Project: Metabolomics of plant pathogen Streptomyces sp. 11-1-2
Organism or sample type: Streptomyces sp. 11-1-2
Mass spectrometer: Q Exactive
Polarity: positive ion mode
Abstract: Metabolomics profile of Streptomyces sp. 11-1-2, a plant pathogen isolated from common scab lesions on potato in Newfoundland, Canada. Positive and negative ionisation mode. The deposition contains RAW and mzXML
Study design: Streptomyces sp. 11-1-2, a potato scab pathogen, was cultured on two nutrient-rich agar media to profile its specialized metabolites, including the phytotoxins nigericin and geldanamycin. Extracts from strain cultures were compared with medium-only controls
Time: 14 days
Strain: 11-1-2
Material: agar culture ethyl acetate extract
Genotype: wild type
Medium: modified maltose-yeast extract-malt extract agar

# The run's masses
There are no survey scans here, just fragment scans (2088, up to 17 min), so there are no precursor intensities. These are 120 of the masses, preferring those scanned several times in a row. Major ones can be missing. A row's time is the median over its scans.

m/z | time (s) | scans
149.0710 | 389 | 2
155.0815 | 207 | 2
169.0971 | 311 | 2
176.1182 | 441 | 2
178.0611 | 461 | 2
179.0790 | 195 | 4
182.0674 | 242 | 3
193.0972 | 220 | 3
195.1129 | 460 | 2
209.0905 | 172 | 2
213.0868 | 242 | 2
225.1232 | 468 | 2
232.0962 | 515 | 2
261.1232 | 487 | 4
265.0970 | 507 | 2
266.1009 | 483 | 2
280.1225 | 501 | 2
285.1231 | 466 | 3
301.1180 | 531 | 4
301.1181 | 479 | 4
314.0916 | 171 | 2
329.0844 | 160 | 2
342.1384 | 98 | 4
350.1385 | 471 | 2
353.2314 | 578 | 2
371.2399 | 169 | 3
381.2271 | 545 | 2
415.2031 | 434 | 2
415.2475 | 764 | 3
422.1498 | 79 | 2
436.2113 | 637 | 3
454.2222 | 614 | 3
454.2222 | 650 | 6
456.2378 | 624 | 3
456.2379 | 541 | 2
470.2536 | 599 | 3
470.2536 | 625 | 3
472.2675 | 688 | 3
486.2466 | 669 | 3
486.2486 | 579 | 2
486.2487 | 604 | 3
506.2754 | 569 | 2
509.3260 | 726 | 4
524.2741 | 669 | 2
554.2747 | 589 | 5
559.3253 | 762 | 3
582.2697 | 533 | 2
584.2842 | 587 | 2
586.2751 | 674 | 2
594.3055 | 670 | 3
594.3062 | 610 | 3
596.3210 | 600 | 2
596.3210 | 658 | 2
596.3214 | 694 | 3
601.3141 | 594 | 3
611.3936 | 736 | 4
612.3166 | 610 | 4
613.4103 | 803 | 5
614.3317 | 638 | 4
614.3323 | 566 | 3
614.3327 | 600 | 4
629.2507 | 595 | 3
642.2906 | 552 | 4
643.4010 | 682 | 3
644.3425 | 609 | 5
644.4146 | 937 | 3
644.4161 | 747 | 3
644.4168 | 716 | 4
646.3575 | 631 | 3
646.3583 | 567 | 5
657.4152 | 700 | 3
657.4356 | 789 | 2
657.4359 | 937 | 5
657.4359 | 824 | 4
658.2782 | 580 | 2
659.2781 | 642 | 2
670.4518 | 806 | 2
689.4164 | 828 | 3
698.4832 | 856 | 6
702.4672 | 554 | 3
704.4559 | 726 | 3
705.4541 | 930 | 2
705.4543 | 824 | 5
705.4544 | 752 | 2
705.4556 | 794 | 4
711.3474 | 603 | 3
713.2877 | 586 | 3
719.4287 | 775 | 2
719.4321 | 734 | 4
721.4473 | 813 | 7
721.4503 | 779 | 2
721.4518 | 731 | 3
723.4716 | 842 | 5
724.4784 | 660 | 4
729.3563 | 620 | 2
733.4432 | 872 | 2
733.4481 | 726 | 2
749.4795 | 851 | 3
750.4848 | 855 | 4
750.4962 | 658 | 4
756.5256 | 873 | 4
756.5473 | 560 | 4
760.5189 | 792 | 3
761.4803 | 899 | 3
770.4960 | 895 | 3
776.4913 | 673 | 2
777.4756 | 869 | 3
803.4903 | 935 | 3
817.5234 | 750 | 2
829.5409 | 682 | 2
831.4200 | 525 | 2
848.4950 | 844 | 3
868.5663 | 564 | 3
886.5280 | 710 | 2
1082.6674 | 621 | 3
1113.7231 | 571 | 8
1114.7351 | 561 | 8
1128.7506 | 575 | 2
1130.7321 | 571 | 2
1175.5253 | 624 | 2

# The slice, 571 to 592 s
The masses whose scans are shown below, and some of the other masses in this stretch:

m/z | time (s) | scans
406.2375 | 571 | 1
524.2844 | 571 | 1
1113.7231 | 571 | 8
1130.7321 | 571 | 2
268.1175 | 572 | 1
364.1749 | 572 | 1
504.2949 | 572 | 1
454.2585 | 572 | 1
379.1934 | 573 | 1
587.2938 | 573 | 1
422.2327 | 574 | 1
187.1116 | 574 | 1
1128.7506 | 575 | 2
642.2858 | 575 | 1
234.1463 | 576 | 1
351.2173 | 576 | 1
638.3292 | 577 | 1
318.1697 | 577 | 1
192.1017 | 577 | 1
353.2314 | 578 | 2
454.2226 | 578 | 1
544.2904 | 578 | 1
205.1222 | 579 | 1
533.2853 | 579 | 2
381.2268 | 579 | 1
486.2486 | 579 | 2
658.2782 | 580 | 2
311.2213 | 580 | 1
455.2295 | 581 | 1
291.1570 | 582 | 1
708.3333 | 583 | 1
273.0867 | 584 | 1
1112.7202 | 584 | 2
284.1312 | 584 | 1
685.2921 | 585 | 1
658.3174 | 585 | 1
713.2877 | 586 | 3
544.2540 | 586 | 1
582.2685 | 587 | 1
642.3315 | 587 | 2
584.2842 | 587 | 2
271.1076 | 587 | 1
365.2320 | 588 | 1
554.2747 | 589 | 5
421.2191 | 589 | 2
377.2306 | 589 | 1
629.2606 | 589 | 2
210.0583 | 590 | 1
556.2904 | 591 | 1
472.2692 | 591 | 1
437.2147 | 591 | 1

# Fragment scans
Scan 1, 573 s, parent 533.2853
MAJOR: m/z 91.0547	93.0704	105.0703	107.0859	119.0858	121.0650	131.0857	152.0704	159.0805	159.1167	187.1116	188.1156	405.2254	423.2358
Composition C28H41N2O8+; not identified further. Confidence 0.95.
Annotated peaks:
m/z 91.0547 C7H7+
m/z 93.0704 C7H9+
m/z 105.0703 C8H9+
m/z 107.0859 C8H11+
m/z 119.0858 C9H11+
m/z 121.0650 C8H9O+
m/z 131.0857 C10H11+
m/z 152.0704 C8H10NO2+
m/z 159.0805 C11H11O+
m/z 159.1167 C12H15+
m/z 187.1116 C13H15O+

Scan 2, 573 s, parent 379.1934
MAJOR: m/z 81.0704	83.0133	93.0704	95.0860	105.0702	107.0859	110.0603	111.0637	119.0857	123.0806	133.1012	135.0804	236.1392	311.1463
Low-mass fragments fit 135.0804 C9H11O+, 133.1012 C10H13+, 123.0806 C8H11O+, 119.0857 C9H11+, 110.0603 C6H8NO+, 107.0859 C8H11+, 105.0702 C8H9+, 95.0860 C7H11+, 93.0704 C7H9+, 83.0133 C4H3O2+, 81.0704 C6H9+. No confident formula. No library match.

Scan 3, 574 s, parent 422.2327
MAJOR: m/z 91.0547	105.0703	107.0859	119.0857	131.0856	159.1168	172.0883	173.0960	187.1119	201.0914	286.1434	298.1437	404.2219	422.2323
Composition C26H32NO4+; not identified further. Confidence 0.99.
Annotated peaks:
m/z 91.0547 C7H7+
m/z 105.0703 C8H9+
m/z 107.0859 C8H11+
m/z 119.0857 C9H11+
m/z 131.0856 C10H11+
m/z 159.1168 C12H15+
m/z 172.0883 C12H12O+•
m/z 173.0960 C12H13O+
m/z 187.1119 C13H15O+
m/z 201.0914 C13H13O2+
m/z 286.1434 C17H20NO3+
m/z 298.1437 C18H20NO3+
m/z 404.2219 C26H30NO3+
m/z 422.2323 precursor

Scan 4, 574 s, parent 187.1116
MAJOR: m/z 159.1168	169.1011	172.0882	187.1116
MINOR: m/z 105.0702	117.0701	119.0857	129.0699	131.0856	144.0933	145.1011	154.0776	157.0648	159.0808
Composition C13H15O+; not identified further. Confidence 0.98.
Annotated peaks:
m/z 105.0702 C8H9+
m/z 117.0701 C9H9+
m/z 119.0857 C9H11+
m/z 129.0699 C10H9+
m/z 131.0856 C10H11+
m/z 144.0933 C11H12+•
m/z 145.1011 C11H13+
m/z 157.0648 C11H9O+
m/z 159.0808 C11H11O+
m/z 159.1168 C12H15+
m/z 169.1011 C13H13+
m/z 172.0882 C12H12O+•
m/z 187.1116 precursor

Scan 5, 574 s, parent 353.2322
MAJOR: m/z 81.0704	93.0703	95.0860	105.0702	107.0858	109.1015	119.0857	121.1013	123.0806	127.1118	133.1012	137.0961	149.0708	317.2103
Ion C20H33O5+, likely [M+H]+ of C20H32O5; structure open. Confidence 0.71.
Annotated peaks:
m/z 81.0704 C6H9+
m/z 93.0703 C7H9+
m/z 95.0860 C7H11+
m/z 105.0702 C8H9+
m/z 107.0858 C8H11+
m/z 109.1015 C8H13+
m/z 119.0857 C9H11+
m/z 121.1013 C9H13+
m/z 123.0806 C8H11O+
m/z 127.1118 C8H15O+
m/z 133.1012 C10H13+
m/z 137.0961 C9H13O+

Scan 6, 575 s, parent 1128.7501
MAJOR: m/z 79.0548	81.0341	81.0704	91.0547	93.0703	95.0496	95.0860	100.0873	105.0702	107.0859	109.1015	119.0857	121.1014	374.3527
Low-mass fragments fit 121.1014 C9H13+, 119.0857 C9H11+, 109.1015 C8H13+, 107.0859 C8H11+, 105.0702 C8H9+, 100.0873 C4H10N3+, 95.0860 C7H11+, 95.0496 C6H7O+, 93.0703 C7H9+, 91.0547 C7H7+, 81.0704 C6H9+, 81.0341 C5H5O+, 79.0548 C6H7+. Commonly read as 91.0547 (benzyl or tropylium), though other structures fit. No confident formula. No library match.

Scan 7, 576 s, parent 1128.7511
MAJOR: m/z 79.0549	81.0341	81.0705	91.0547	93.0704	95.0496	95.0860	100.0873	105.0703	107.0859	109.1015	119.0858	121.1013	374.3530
Low-mass fragments fit 121.1013 C9H13+, 119.0858 C9H11+, 109.1015 C8H13+, 107.0859 C8H11+, 105.0703 C8H9+, 100.0873 C4H10N3+, 95.0860 C7H11+, 95.0496 C6H7O+, 93.0704 C7H9+, 91.0547 C7H7+, 81.0705 C6H9+, 81.0341 C5H5O+, 79.0549 C6H7+. Commonly read as 91.0547 (benzyl or tropylium), though other structures fit. No confident formula. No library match.

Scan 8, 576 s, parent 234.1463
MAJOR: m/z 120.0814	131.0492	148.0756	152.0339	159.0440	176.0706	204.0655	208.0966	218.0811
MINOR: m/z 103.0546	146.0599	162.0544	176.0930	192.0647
Composition C12H21NNaO2+; not identified further. This ion alone may not settle the call. Much of the strong signal is not assigned to this ion.

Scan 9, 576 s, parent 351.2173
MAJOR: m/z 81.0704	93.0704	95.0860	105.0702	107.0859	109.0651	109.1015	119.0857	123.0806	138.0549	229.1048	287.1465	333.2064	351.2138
Precursor loses H2O to 333.2064. Low-mass fragments fit 138.0549 C7H8NO2+, 123.0806 C8H11O+, 119.0857 C9H11+, 109.1015 C8H13+, 109.0651 C7H9O+, 107.0859 C8H11+, 105.0702 C8H9+, 95.0860 C7H11+, 93.0704 C7H9+, 81.0704 C6H9+. No confident formula. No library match.

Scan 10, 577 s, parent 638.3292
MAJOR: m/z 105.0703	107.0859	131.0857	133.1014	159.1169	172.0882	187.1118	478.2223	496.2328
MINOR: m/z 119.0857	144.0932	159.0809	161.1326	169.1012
Low-mass fragments fit 169.1012 C13H13+, 161.1326 C12H17+, 159.1169 C12H15+, 133.1014 C10H13+, 131.0857 C10H11+, 119.0857 C9H11+, 107.0859 C8H11+, 105.0703 C8H9+. Formula candidates: C29H53NO12P+ 0.42. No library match.

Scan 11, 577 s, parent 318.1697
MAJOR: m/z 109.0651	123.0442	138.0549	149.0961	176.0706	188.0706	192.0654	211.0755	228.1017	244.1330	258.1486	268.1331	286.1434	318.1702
Composition C18H24NO4+; not identified further. Confidence 0.99.
Annotated peaks:
m/z 109.0651 C7H9O+
m/z 123.0442 C7H7O2+
m/z 138.0549 C7H8NO2+
m/z 149.0961 C10H13O+
m/z 176.0706 C10H10NO2+
m/z 188.0706 C11H10NO2+
m/z 192.0654 C10H10NO3+
m/z 228.1017 C14H14NO2+
m/z 244.1330 C15H18NO2+
m/z 258.1486 C16H20NO2+
m/z 268.1331 C17H18NO2+
m/z 286.1434 C17H20NO3+
m/z 318.1702 precursor

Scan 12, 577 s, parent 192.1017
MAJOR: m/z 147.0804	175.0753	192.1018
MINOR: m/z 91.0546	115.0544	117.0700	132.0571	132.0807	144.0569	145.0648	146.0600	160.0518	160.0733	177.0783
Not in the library, but it fragments like 2-Methyl-5-hydroxytryptamine (Cc1[nH]c2ccc(O)cc2c1CCN) offset by +0.9840 = +O -HN. 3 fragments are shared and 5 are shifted. Likely C11H13NO2, observed as [M+H]+. The formula is firmer than the structure.
Annotated peaks:
m/z 91.0546 C7H7+
m/z 145.0648 C10H9O+
m/z 146.0600 C9H8NO+
m/z 147.0804 C10H11O+
m/z 160.0518 C10H8O2+•
m/z 175.0753 C11H11O2+
m/z 192.1018 precursor

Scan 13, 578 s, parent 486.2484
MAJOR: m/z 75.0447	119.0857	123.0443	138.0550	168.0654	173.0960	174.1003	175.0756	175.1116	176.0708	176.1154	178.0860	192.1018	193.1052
Composition C27H36NO7+; not identified further. Confidence 0.95.
Annotated peaks:
m/z 75.0447 C3H7O2+
m/z 119.0857 C9H11+
m/z 123.0443 C7H7O2+
m/z 138.0550 C7H8NO2+
m/z 168.0654 C8H10NO3+
m/z 173.0960 C12H13O+
m/z 175.0756 C11H11O2+
m/z 175.1116 C12H15O+
m/z 176.0708 C10H10NO2+
m/z 178.0860 C10H12NO2+
m/z 192.1018 C11H14NO2+

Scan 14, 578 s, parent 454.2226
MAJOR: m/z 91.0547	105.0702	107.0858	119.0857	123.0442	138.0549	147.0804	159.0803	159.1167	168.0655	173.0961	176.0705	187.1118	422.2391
Composition C26H32NO6+; not identified further. Confidence 0.94.
Annotated peaks:
m/z 91.0547 C7H7+
m/z 105.0702 C8H9+
m/z 107.0858 C8H11+
m/z 119.0857 C9H11+
m/z 123.0442 C7H7O2+
m/z 138.0549 C7H8NO2+
m/z 147.0804 C10H11O+
m/z 159.0803 C11H11O+
m/z 159.1167 C12H15+
m/z 168.0655 C8H10NO3+
m/z 173.0961 C12H13O+
m/z 176.0705 C10H10NO2+
m/z 187.1118 C13H15O+

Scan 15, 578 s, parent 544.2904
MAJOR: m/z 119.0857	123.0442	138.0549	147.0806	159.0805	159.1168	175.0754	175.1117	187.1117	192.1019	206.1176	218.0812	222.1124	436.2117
Composition C30H42NO8+; not identified further. Confidence 0.97.
Annotated peaks:
m/z 119.0857 C9H11+
m/z 123.0442 C7H7O2+
m/z 138.0549 C7H8NO2+
m/z 147.0806 C10H11O+
m/z 159.0805 C11H11O+
m/z 159.1168 C12H15+
m/z 175.0754 C11H11O2+
m/z 175.1117 C12H15O+
m/z 187.1117 C13H15O+
m/z 192.1019 C11H14NO2+
m/z 206.1176 C12H16NO2+
m/z 218.0812 C12H12NO3+
m/z 222.1124 C12H16NO3+

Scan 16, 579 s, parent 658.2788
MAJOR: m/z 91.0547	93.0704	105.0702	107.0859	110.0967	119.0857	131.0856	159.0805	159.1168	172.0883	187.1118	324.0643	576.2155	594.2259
Low-mass fragments fit 159.1168 C12H15+, 131.0856 C10H11+, 119.0857 C9H11+, 110.0967 C7H12N+, 107.0859 C8H11+, 105.0702 C8H9+, 93.0704 C7H9+, 91.0547 C7H7+. Commonly read as 91.0547 (benzyl or tropylium), though other structures fit. Formula candidates: C41H40NO7+ 0.21. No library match.

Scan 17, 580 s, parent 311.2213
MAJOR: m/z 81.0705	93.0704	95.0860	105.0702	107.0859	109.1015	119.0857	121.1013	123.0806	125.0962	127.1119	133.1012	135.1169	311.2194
Composition C18H31O4+; not identified further. Confidence 1.00.
Annotated peaks:
m/z 81.0705 C6H9+
m/z 93.0704 C7H9+
m/z 95.0860 C7H11+
m/z 105.0702 C8H9+
m/z 107.0859 C8H11+
m/z 109.1015 C8H13+
m/z 119.0857 C9H11+
m/z 121.1013 C9H13+
m/z 123.0806 C8H11O+
m/z 125.0962 C8H13O+
m/z 127.1119 C8H15O+
m/z 133.1012 C10H13+
m/z 135.1169 C10H15+
m/z 311.2194 precursor

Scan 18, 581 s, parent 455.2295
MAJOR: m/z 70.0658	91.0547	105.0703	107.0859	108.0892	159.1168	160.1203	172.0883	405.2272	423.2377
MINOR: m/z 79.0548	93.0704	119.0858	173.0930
Low-mass fragments fit 159.1168 C12H15+, 119.0858 C9H11+, 107.0859 C8H11+, 105.0703 C8H9+, 93.0704 C7H9+, 91.0547 C7H7+, 79.0548 C6H7+, 70.0658 C4H8N+. Commonly read as 91.0547 (benzyl or tropylium), 70.0658 (proline immonium), though other structures fit. No confident formula. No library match.

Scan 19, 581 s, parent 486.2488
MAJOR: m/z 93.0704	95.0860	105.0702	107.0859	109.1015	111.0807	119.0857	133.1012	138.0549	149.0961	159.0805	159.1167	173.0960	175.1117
Ion C27H36NO7+, likely [M+H]+ of C27H35NO7; structure open. Confidence 0.71.
Annotated peaks:
m/z 93.0704 C7H9+
m/z 95.0860 C7H11+
m/z 105.0702 C8H9+
m/z 107.0859 C8H11+
m/z 109.1015 C8H13+
m/z 111.0807 C7H11O+
m/z 119.0857 C9H11+
m/z 133.1012 C10H13+
m/z 138.0549 C7H8NO2+
m/z 149.0961 C10H13O+
m/z 159.0805 C11H11O+
m/z 159.1167 C12H15+
m/z 173.0960 C12H13O+
m/z 175.1117 C12H15O+

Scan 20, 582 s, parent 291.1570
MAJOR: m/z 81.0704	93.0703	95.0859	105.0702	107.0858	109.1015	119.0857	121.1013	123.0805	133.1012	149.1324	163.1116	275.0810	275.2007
Ion C15H24NaO4+, likely [M+Na]+ of C15H24O4; structure open. Confidence 0.86.
Annotated peaks:
m/z 81.0704 C6H9+
m/z 93.0703 C7H9+
m/z 95.0859 C7H11+
m/z 105.0702 C8H9+
m/z 107.0858 C8H11+
m/z 109.1015 C8H13+
m/z 119.0857 C9H11+
m/z 121.1013 C9H13+
m/z 123.0805 C8H11O+
m/z 133.1012 C10H13+
m/z 149.1324 C11H17+
m/z 163.1116 C11H15O+

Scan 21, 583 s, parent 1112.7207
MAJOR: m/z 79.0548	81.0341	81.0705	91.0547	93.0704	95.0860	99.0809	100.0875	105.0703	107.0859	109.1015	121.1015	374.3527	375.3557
Tentatively CNC(=N)NCCCCCC=C(C)CC(C)C1OC(=O)C(C)C(O)C=CC(C)C(O)CC(O)C(C)C(O)CCC(C)C(O)CC2(O)OC(CC(O)CC(OC(=O)CC(=O)O)CC(O)C(C)C(O)C(C)=CCCC1C)CC(O)C2O or a related isomer (C58H103N3O18, [M+H-H2O]+). Confidence 0.51. Class: Macrolides and analogues.
Annotated peaks:
m/z 79.0548 C6H7+
m/z 81.0341 C5H5O+
m/z 81.0705 C6H9+
m/z 91.0547 C7H7+
m/z 93.0704 C7H9+
m/z 95.0860 C7H11+
m/z 99.0809 C6H11O+
m/z 100.0875 C4H10N3+
m/z 105.0703 C8H9+
m/z 107.0859 C8H11+
m/z 109.1015 C8H13+
m/z 121.1015 C9H13+
m/z 374.3527 C24H44N3+

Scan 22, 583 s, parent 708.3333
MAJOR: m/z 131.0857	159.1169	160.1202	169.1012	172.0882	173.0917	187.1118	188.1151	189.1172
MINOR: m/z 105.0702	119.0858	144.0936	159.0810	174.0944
Best ion formula, uncertain: C34H50N3O13+. Confidence 0.65.
Annotated peaks:
m/z 105.0702 C8H9+
m/z 119.0858 C9H11+
m/z 131.0857 C10H11+
m/z 144.0936 C11H12+•
m/z 159.0810 C11H11O+
m/z 159.1169 C12H15+
m/z 169.1012 C13H13+
m/z 173.0917 C7H13N2O3+
m/z 187.1118 C13H15O+

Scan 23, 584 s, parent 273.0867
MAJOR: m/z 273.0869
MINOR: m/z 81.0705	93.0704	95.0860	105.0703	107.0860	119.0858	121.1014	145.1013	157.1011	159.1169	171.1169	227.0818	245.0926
Level 4: C14H12N2O4 | [M+H]+.
Annotated peaks:
m/z 81.0705 C6H9+
m/z 93.0704 C7H9+
m/z 105.0703 C8H9+
m/z 145.1013 C11H13+
m/z 157.1011 C12H13+
m/z 227.0818 C13H11N2O2+
m/z 245.0926 C13H13N2O3+
m/z 273.0869 precursor

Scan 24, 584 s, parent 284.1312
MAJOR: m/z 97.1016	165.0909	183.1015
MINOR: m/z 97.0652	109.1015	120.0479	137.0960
The ion is best explained as C14H22NO3S+.
Annotated peaks:
m/z 97.1016 C7H13+
m/z 109.1015 C8H13+
m/z 120.0479 C4H10NOS+
m/z 137.0960 C9H13O+
m/z 165.0909 C10H13O2+
m/z 183.1015 C10H15O3+

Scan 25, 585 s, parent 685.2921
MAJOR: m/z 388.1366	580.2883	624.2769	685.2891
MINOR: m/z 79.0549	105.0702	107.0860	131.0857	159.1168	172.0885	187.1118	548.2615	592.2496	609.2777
Low-mass fragments fit 159.1168 C12H15+, 131.0857 C10H11+, 107.0860 C8H11+. Formula candidates: C30H45N4O14+ 0.09. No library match.

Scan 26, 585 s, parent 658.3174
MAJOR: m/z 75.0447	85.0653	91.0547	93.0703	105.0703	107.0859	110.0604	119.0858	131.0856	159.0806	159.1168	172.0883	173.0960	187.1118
Low-mass fragments fit 159.1168 C12H15+, 131.0856 C10H11+, 119.0858 C9H11+, 110.0604 C6H8NO+, 107.0859 C8H11+, 105.0703 C8H9+, 93.0703 C7H9+, 91.0547 C7H7+, 85.0653 C5H9O+, 75.0447 C3H7O2+. Commonly read as 91.0547 (benzyl or tropylium), though other structures fit. Formula candidates: C42H44NO6+ 0.13. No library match.

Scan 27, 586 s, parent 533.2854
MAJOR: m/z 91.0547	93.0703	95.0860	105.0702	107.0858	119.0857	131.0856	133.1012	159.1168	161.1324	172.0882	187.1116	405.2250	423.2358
Composition C28H41N2O8+; not identified further. Confidence 0.95.
Annotated peaks:
m/z 91.0547 C7H7+
m/z 93.0703 C7H9+
m/z 95.0860 C7H11+
m/z 105.0702 C8H9+
m/z 107.0858 C8H11+
m/z 119.0857 C9H11+
m/z 131.0856 C10H11+
m/z 133.1012 C10H13+
m/z 159.1168 C12H15+
m/z 161.1324 C12H17+
m/z 172.0882 C12H12O+•
m/z 187.1116 C13H15O+
m/z 405.2250 C18H33N2O8+

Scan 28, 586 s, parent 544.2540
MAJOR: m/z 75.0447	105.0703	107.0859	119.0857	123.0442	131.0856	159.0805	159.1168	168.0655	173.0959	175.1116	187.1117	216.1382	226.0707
Ion C29H38NO9+, likely [M+H]+ of C29H37NO9; structure open. Confidence 0.83.
Annotated peaks:
m/z 75.0447 C3H7O2+
m/z 105.0703 C8H9+
m/z 107.0859 C8H11+
m/z 119.0857 C9H11+
m/z 123.0442 C7H7O2+
m/z 131.0856 C10H11+
m/z 159.0805 C11H11O+
m/z 159.1168 C12H15+
m/z 168.0655 C8H10NO3+
m/z 173.0959 C12H13O+
m/z 175.1116 C12H15O+
m/z 187.1117 C13H15O+
m/z 216.1382 C14H18NO+
m/z 226.0707 C10H12NO5+

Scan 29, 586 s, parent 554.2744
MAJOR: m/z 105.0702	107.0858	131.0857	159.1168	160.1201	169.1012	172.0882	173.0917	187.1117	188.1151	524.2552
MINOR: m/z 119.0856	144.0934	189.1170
Best ion formula, uncertain: C31H40NO8+. Confidence 0.68.
Annotated peaks:
m/z 105.0702 C8H9+
m/z 107.0858 C8H11+
m/z 119.0856 C9H11+
m/z 131.0857 C10H11+
m/z 144.0934 C11H12+•
m/z 159.1168 C12H15+
m/z 169.1012 C13H13+
m/z 172.0882 C12H12O+•
m/z 187.1117 C13H15O+
Candidates for C31H39NO8 [M+H]+, with the chance of each:
divergolide E, CCC1C=CC(C(O)C=C(C)C)OC(=O)C(C)=CCC(=O)Nc2cc(O)cc3c2OC2(CC1)CC(=O)C(C)C3O2: 0.24
divergolide H, CCC1C=CC(O)C(C=C(C)C)OC(=O)C(C)=CCC(=O)Nc2cc(O)cc3c2OC2(CC1)CC(=O)C(C)C3O2: 0.03
something else: 0.73

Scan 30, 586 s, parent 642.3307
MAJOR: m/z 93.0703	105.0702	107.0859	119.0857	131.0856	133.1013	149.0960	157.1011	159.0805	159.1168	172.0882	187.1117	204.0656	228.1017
Low-mass fragments fit 159.1168 C12H15+, 157.1011 C12H13+, 149.0960 C10H13O+, 133.1013 C10H13+, 131.0856 C10H11+, 119.0857 C9H11+, 107.0859 C8H11+, 105.0702 C8H9+, 93.0703 C7H9+. No confident formula. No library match.

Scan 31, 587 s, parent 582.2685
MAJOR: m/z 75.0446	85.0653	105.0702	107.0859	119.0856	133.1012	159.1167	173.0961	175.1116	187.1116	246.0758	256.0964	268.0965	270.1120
Low-mass fragments fit 159.1167 C12H15+, 133.1012 C10H13+, 119.0856 C9H11+, 107.0859 C8H11+, 105.0702 C8H9+, 85.0653 C5H9O+, 75.0446 C3H7O2+. No confident formula. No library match.

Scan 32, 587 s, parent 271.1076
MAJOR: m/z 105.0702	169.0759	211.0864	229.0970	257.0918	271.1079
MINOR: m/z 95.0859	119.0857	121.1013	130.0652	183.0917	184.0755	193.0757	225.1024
Ion C15H15N2O3+, likely [M+H]+ of C15H14N2O3; structure open. Confidence 0.94.
Annotated peaks:
m/z 95.0859 C7H11+
m/z 105.0702 C8H9+
m/z 119.0857 C9H11+
m/z 130.0652 C9H8N+
m/z 169.0759 C11H9N2+
m/z 183.0917 C12H11N2+
m/z 184.0755 C12H10NO+
m/z 193.0757 C13H9N2+
m/z 211.0864 C13H11N2O+
m/z 225.1024 C14H13N2O+
m/z 229.0970 C13H13N2O2+
m/z 257.0918 C14H13N2O3+
m/z 271.1079 precursor
Candidates for C15H14N2O3 [M+H]+, with the chance of each:
Sphecoline C, COC(=O)c1cc2c([nH]c3ccccc32)c(C(C)O)n1: 0.13
COC(=O)c1cc2c([nH]c3ccccc32)c(CCO)n1 (in silico): 0.04
something else: 0.83

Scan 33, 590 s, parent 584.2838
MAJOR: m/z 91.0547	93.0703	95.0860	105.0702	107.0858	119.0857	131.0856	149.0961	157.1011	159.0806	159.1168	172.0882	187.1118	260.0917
Low-mass fragments fit 159.1168 C12H15+, 157.1011 C12H13+, 149.0961 C10H13O+, 131.0856 C10H11+, 119.0857 C9H11+, 107.0858 C8H11+, 105.0702 C8H9+, 95.0860 C7H11+, 93.0703 C7H9+, 91.0547 C7H7+. Commonly read as 91.0547 (benzyl or tropylium), though other structures fit. Formula candidates: C32H42NO9+ 0.10. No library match.

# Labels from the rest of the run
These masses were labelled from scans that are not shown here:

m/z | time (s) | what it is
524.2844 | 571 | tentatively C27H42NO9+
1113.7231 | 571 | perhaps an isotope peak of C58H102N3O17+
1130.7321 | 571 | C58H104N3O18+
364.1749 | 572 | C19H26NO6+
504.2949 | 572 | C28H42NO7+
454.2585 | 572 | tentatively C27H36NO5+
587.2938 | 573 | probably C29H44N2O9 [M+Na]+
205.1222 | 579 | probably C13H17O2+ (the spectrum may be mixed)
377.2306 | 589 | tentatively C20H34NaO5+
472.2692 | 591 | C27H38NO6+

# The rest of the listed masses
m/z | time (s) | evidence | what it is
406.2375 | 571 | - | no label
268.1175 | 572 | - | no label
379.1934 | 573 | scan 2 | no label
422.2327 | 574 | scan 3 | C26H32NO4+
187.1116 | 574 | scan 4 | C13H15O+
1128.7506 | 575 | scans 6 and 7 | no label
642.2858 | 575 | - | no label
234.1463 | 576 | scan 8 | probably C12H21NNaO2+ (the spectrum may be mixed)
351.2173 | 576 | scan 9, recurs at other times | no label (perhaps background, or a peak's tail)
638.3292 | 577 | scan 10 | no label
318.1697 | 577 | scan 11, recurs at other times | C18H24NO4+ (perhaps background, or a peak's tail)
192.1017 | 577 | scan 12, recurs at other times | probably C11H13NO2 [M+H]+ (perhaps background, or a peak's tail)
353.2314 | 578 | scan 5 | probably C20H32O5 [M+H]+
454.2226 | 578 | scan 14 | C26H32NO6+
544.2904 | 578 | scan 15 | C30H42NO8+
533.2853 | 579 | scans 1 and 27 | C28H41N2O8+
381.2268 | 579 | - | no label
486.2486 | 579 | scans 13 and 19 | probably C27H35NO7 [M+H]+
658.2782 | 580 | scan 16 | no label
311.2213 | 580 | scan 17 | C18H31O4+
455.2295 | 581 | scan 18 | no label
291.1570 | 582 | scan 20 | probably C15H24O4 [M+Na]+
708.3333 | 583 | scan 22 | tentatively C34H50N3O13+
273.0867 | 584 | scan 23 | probably C14H12N2O4 [M+H]+
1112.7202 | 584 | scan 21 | tentatively CNC(=N)NCCCCCC=C(C)CC(C)C1OC(=O)C(C)C(O)C=CC(C)C(O)CC(O)C(C)C(O)CCC(C)C(O)CC2(O)OC(CC(O)CC(OC(=O)CC(=O)O)CC(O)C(C)C(O)C(C)=CCCC1C)CC(O)C2O or an isomer, C58H103N3O18 [M+H-H2O]+
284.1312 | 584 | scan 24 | C14H22NO3S+
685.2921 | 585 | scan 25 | no label
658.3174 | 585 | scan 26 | no label
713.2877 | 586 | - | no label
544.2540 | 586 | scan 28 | probably C29H37NO9 [M+H]+
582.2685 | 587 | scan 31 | no label
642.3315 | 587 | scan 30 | no label
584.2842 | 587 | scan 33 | no label
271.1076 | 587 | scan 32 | probably C15H14N2O3 [M+H]+
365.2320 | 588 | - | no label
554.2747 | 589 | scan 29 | tentatively C31H40NO8+
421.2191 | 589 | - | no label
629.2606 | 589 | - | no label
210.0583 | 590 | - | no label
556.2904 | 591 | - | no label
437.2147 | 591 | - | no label